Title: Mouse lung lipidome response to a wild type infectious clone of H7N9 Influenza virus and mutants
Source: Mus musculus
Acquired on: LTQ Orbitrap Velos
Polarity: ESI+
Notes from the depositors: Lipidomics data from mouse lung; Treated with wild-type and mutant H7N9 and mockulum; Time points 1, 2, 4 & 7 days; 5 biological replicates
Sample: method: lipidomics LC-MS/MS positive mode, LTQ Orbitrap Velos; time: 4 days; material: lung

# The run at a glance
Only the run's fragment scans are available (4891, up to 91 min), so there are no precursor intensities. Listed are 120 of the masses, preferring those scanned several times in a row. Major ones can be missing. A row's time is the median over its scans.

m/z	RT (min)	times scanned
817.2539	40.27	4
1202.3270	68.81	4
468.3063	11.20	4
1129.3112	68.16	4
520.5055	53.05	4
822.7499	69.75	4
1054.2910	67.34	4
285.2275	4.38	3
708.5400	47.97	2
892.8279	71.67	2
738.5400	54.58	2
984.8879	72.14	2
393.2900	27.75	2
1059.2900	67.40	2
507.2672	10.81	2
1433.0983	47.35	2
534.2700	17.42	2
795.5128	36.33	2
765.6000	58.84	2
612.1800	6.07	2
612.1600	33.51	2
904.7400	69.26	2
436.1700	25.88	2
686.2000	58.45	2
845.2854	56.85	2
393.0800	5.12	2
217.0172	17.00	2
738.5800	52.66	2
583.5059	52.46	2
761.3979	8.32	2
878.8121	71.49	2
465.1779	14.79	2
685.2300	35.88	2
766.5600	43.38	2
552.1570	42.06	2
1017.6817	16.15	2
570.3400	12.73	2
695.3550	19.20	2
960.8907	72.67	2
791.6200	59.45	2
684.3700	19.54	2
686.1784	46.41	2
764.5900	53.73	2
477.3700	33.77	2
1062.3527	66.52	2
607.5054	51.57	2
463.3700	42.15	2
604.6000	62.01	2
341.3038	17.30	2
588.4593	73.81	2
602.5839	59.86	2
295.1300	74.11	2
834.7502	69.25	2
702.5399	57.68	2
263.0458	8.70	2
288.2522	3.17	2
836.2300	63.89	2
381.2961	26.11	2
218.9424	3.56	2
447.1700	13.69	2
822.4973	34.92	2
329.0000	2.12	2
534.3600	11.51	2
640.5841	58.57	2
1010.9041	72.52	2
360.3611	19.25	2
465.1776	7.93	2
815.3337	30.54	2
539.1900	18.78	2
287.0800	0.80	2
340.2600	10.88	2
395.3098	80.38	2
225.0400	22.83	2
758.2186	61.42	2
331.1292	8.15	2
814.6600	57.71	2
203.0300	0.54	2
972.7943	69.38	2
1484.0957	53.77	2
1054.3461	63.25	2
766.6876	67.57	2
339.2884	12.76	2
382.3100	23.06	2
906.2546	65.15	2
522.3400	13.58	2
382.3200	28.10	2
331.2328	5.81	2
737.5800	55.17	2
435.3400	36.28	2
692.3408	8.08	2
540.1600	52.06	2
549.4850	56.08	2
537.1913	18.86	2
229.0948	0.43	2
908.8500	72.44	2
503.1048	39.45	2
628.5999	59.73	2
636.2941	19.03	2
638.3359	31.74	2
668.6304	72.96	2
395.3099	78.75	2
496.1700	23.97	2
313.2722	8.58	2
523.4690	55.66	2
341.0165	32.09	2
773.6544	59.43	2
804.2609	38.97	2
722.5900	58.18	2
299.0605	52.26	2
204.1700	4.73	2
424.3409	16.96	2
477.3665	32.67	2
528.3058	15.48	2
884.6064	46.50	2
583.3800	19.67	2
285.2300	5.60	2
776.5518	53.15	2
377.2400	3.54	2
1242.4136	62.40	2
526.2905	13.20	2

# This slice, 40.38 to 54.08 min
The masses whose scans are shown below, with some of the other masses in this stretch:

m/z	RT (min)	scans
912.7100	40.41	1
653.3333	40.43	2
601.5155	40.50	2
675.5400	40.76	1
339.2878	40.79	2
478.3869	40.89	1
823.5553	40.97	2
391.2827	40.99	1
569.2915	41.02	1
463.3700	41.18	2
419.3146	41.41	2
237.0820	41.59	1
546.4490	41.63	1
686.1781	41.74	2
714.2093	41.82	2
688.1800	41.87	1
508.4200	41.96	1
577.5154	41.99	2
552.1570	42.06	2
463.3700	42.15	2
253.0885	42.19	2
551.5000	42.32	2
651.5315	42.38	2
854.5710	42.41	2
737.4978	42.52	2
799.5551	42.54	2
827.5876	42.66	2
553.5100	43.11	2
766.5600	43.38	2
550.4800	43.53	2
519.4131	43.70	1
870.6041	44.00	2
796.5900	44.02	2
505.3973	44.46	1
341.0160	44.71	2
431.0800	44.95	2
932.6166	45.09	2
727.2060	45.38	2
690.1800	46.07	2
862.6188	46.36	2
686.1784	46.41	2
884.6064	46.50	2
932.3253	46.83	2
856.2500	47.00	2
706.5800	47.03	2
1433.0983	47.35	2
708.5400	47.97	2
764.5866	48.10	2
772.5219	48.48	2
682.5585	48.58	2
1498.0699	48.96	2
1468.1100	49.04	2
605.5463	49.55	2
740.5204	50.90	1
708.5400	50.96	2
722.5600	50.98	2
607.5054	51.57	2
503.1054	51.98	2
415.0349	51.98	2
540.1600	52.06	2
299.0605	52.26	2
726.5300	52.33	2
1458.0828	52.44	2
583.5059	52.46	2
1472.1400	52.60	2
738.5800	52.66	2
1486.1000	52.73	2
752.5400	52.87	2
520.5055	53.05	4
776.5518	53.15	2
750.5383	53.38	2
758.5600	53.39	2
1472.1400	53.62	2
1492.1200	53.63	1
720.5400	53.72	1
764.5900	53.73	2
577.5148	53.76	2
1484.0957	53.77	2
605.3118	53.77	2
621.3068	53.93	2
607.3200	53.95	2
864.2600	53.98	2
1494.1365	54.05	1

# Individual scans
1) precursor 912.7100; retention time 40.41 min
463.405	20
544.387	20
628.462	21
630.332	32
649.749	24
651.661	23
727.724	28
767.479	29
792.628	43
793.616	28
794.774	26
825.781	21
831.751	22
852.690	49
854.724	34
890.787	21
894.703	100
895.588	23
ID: Ion formula probably C52H98NO11+.

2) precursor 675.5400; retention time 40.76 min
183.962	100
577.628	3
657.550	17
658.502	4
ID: Ion formula probably C37H76N2O6P+. Much of the strong signal is not assigned to this ion.

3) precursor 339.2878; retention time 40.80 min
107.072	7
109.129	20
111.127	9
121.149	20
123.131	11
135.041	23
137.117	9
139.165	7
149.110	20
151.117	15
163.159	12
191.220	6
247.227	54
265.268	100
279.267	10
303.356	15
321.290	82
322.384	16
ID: Ion formula C21H39O3+; adduct and structure open. This scan alone may not settle the call. Much of the strong signal is not assigned to this ion.

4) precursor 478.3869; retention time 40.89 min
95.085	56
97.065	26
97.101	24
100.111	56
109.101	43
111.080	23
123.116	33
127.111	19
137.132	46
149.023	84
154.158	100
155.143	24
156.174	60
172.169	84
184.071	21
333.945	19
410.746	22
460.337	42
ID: Low-mass fragments fit 156.174 C10H22N+, 154.158 C10H20N+, 137.132 C10H17+, 123.116 C9H15+, 111.080 C7H11O+, 109.101 C8H13+, 100.111 C6H14N+, 97.101 C7H13+, 97.065 C6H9O+, 95.085 C7H11+.

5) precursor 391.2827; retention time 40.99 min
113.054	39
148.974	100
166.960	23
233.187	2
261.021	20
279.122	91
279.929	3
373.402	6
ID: Ion formula probably C24H39O4+. This scan alone may not settle the call. Much of the strong signal is not assigned to this ion.

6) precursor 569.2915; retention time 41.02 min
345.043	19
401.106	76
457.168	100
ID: Formula candidates: C29H45O11+ 0.40.

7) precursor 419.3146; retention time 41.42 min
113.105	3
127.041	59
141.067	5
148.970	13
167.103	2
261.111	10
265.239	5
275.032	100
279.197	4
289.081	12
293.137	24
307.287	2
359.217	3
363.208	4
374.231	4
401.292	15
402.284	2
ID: Ion formula probably C26H43O4+. This scan alone may not settle the call. Much of the strong signal is not assigned to this ion.

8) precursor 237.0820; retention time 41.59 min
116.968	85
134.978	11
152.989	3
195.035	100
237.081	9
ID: Reads as inorganic or metal-containing ion. Estimated probability 0.93.

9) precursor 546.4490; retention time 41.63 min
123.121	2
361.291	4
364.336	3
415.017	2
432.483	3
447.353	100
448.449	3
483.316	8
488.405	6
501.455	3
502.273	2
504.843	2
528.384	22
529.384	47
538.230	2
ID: Ion formula probably C34H60NO4+.

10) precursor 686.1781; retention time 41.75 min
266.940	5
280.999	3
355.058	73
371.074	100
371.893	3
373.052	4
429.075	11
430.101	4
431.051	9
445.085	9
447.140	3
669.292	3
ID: Reads as siloxane background ion. This scan alone may not settle the call. Estimated probability 0.93.

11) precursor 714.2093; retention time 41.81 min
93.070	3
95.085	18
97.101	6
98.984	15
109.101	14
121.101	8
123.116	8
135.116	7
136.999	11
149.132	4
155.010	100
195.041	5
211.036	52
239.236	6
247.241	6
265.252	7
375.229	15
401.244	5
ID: Low-mass fragments fit 135.116 C10H15+, 123.116 C9H15+, 121.101 C9H13+, 109.101 C8H13+, 97.101 C7H13+, 95.085 C7H11+.

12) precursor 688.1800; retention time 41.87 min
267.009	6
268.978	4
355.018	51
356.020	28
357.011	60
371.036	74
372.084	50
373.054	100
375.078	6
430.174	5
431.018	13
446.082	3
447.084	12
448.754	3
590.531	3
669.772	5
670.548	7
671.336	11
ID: Reads as siloxane background ion. This scan alone may not settle the call. Estimated probability 0.90.

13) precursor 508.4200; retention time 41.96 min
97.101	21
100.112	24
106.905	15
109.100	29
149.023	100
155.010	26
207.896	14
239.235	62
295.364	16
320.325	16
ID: Low-mass fragments fit 100.112 C6H14N+, 97.101 C7H13+.

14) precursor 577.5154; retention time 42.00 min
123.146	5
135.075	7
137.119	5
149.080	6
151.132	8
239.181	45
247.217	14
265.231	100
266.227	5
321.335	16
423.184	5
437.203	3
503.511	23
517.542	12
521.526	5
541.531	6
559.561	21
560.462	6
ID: Ion formula C37H69O4+; adduct and structure open. This scan alone may not settle the call.

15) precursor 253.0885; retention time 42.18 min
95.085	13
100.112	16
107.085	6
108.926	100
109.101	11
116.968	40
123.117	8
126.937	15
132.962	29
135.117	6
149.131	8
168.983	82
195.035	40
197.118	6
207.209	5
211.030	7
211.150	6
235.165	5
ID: Low-mass fragments fit 149.131 C11H17+, 135.117 C10H15+, 123.117 C9H15+, 109.101 C8H13+, 107.085 C8H11+, 95.085 C7H11+.

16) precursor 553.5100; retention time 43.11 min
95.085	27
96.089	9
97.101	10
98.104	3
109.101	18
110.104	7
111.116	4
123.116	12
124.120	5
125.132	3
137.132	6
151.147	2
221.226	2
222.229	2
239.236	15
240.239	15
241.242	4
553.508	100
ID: Low-mass fragments fit 151.147 C11H19+, 137.132 C10H17+, 125.132 C9H17+, 123.116 C9H15+, 111.116 C8H15+, 109.101 C8H13+, 97.101 C7H13+, 95.085 C7H11+.

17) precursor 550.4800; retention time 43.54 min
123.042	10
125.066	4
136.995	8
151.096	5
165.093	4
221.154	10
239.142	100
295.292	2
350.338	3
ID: Formula candidates: C34H64NO4+ 0.75. If C34H64NO4+: assigned ions: 239.142 C17H19O+, 221.154 C14H21O2+, 151.096 C6H15O4+.

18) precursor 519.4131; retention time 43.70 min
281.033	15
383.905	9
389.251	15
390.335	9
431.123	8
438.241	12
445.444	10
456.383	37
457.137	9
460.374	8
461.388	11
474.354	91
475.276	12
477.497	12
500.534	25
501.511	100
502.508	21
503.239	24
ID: Ion formula probably C31H55N2O4+.

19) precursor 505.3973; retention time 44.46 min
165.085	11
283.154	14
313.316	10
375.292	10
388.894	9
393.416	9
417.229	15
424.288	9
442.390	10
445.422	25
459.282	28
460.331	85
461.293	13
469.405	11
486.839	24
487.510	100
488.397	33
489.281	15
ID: Ion formula probably C30H53N2O4+. Another ion of the same compound would help confirm this.

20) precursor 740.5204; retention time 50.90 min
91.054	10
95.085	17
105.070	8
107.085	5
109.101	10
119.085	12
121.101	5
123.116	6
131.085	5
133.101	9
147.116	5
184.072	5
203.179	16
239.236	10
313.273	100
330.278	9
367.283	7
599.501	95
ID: Level 3: PE 36:4 | C41H74NO8P | [M+H]+.
Peak assignments: 91.054 C7H7+ | 95.085 C7H11+ | 105.070 C8H9+ | 107.085 C8H11+ | 109.101 C8H13+ | 119.085 C9H11+ | 121.101 C9H13+ | 123.116 C9H15+ | 131.085 C10H11+ | 133.101 C10H13+ | 147.116 C11H15+ | 203.179 C15H23+ | 239.236 C16H31O+ | 313.273 C19H37O3+ | 330.278 C22H36NO+ | 367.283 C22H39O4+ | 599.501 C39H67O4+

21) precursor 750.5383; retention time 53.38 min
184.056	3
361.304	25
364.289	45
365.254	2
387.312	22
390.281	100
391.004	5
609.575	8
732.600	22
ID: Ion formula probably C43H77NO7P+. This scan alone may not settle the call.

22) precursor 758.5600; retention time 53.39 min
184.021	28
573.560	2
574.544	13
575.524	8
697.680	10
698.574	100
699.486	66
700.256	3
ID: Precursor loses C3H9N to 699.486.

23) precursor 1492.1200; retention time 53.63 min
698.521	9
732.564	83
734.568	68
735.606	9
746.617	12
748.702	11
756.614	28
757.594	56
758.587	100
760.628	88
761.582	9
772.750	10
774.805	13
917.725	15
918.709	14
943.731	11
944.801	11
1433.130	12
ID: Ion formula probably C82H161N2O16P2+. Another ion of the same compound would help confirm this. Much of the strong signal is not assigned to this ion.

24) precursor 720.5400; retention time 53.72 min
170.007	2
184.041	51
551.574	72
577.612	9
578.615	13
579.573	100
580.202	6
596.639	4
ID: Ion formula probably C39H77NO8P+. What was isolated is the M+2 isotope of that ion.

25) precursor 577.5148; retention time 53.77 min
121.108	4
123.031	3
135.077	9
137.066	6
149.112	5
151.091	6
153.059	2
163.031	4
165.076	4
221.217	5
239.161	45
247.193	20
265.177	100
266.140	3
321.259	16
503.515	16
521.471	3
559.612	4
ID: Ion formula C37H69O4+; adduct and structure open. This scan alone may not settle the call.

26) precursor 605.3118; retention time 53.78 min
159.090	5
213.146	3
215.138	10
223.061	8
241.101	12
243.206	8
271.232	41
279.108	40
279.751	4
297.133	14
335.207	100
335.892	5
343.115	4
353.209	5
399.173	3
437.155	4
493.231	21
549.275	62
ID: Ion formula C33H51O6P2+; adduct and structure open. This scan alone may not settle the call.

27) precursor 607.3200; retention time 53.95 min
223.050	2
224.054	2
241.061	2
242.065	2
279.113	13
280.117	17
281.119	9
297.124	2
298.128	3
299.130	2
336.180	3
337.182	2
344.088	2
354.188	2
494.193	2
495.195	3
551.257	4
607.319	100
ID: Ion formula probably C33H51O6P2+. What was isolated is the M+2 isotope of that ion.

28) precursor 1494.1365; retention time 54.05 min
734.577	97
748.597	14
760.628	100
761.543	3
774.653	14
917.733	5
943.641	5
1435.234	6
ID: Ion formula probably C80H164N2NaO16P2+. Another ion of the same compound would help confirm this. Much of the strong signal is not assigned to this ion.

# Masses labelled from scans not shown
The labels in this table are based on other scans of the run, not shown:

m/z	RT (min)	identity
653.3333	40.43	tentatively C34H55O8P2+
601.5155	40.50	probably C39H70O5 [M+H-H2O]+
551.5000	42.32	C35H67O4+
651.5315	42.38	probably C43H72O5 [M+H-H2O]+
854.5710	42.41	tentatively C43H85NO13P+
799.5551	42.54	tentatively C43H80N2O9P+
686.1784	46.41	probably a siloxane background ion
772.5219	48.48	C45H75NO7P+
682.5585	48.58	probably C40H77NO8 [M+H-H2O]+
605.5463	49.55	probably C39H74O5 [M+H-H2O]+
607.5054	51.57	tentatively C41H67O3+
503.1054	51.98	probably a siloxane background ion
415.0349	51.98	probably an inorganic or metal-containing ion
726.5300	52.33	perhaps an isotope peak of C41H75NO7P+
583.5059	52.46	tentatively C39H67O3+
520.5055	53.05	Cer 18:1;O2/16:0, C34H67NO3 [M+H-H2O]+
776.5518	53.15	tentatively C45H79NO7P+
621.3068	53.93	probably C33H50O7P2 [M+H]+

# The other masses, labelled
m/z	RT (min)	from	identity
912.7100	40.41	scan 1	tentatively C52H98NO11+
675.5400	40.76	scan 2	tentatively C37H76N2O6P+ (the spectrum may be mixed)
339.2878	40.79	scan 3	probably C21H39O3+ (the spectrum may be mixed)
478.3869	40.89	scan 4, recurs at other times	unassigned (perhaps background, or a peak's tail)
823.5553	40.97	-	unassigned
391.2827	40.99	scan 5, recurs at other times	tentatively C24H39O4+ (the spectrum may be mixed) (perhaps background, or a peak's tail)
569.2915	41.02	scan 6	unassigned
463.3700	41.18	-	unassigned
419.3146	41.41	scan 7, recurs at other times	tentatively C26H43O4+ (the spectrum may be mixed) (perhaps background, or a peak's tail)
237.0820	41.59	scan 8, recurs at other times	probably an inorganic or metal-containing ion (perhaps background, or a peak's tail)
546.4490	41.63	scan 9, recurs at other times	tentatively C34H60NO4+ (perhaps background, or a peak's tail)
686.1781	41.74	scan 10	probably a siloxane background ion
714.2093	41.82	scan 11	unassigned
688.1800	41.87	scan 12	probably a siloxane background ion
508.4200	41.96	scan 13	unassigned
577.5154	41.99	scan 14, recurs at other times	probably C37H69O4+ (perhaps background, or a peak's tail)
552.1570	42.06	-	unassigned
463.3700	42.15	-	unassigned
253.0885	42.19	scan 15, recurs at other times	unassigned (perhaps background, or a peak's tail)
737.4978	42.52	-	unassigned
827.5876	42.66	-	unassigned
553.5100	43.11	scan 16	unassigned
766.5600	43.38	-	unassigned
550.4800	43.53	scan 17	unassigned
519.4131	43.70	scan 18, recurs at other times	tentatively C31H55N2O4+ (perhaps background, or a peak's tail)
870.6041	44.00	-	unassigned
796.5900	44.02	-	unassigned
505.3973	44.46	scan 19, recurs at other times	tentatively C30H53N2O4+ (perhaps background, or a peak's tail)
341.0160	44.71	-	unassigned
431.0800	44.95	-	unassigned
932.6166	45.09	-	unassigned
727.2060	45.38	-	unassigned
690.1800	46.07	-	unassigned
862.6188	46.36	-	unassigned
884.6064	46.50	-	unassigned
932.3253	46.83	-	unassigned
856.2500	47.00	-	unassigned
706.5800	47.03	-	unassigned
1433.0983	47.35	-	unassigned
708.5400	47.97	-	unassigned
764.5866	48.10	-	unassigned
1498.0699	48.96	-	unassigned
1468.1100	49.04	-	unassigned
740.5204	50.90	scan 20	PE 36:4, C41H74NO8P [M+H]+
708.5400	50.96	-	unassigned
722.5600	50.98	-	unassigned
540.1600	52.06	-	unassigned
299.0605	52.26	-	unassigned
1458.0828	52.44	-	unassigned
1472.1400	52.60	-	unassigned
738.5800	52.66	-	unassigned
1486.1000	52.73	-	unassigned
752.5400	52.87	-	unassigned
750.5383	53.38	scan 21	tentatively C43H77NO7P+
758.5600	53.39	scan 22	unassigned
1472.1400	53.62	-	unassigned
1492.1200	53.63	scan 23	tentatively C82H161N2O16P2+ (the spectrum may be mixed)
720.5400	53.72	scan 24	perhaps an isotope peak of C39H77NO8P+
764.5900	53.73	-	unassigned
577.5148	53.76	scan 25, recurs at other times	probably C37H69O4+ (perhaps background, or a peak's tail)
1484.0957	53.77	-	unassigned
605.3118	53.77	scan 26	probably C33H51O6P2+
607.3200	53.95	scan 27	perhaps an isotope peak of C33H51O6P2+
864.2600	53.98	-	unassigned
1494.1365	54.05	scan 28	tentatively C80H164N2NaO16P2+ (the spectrum may be mixed)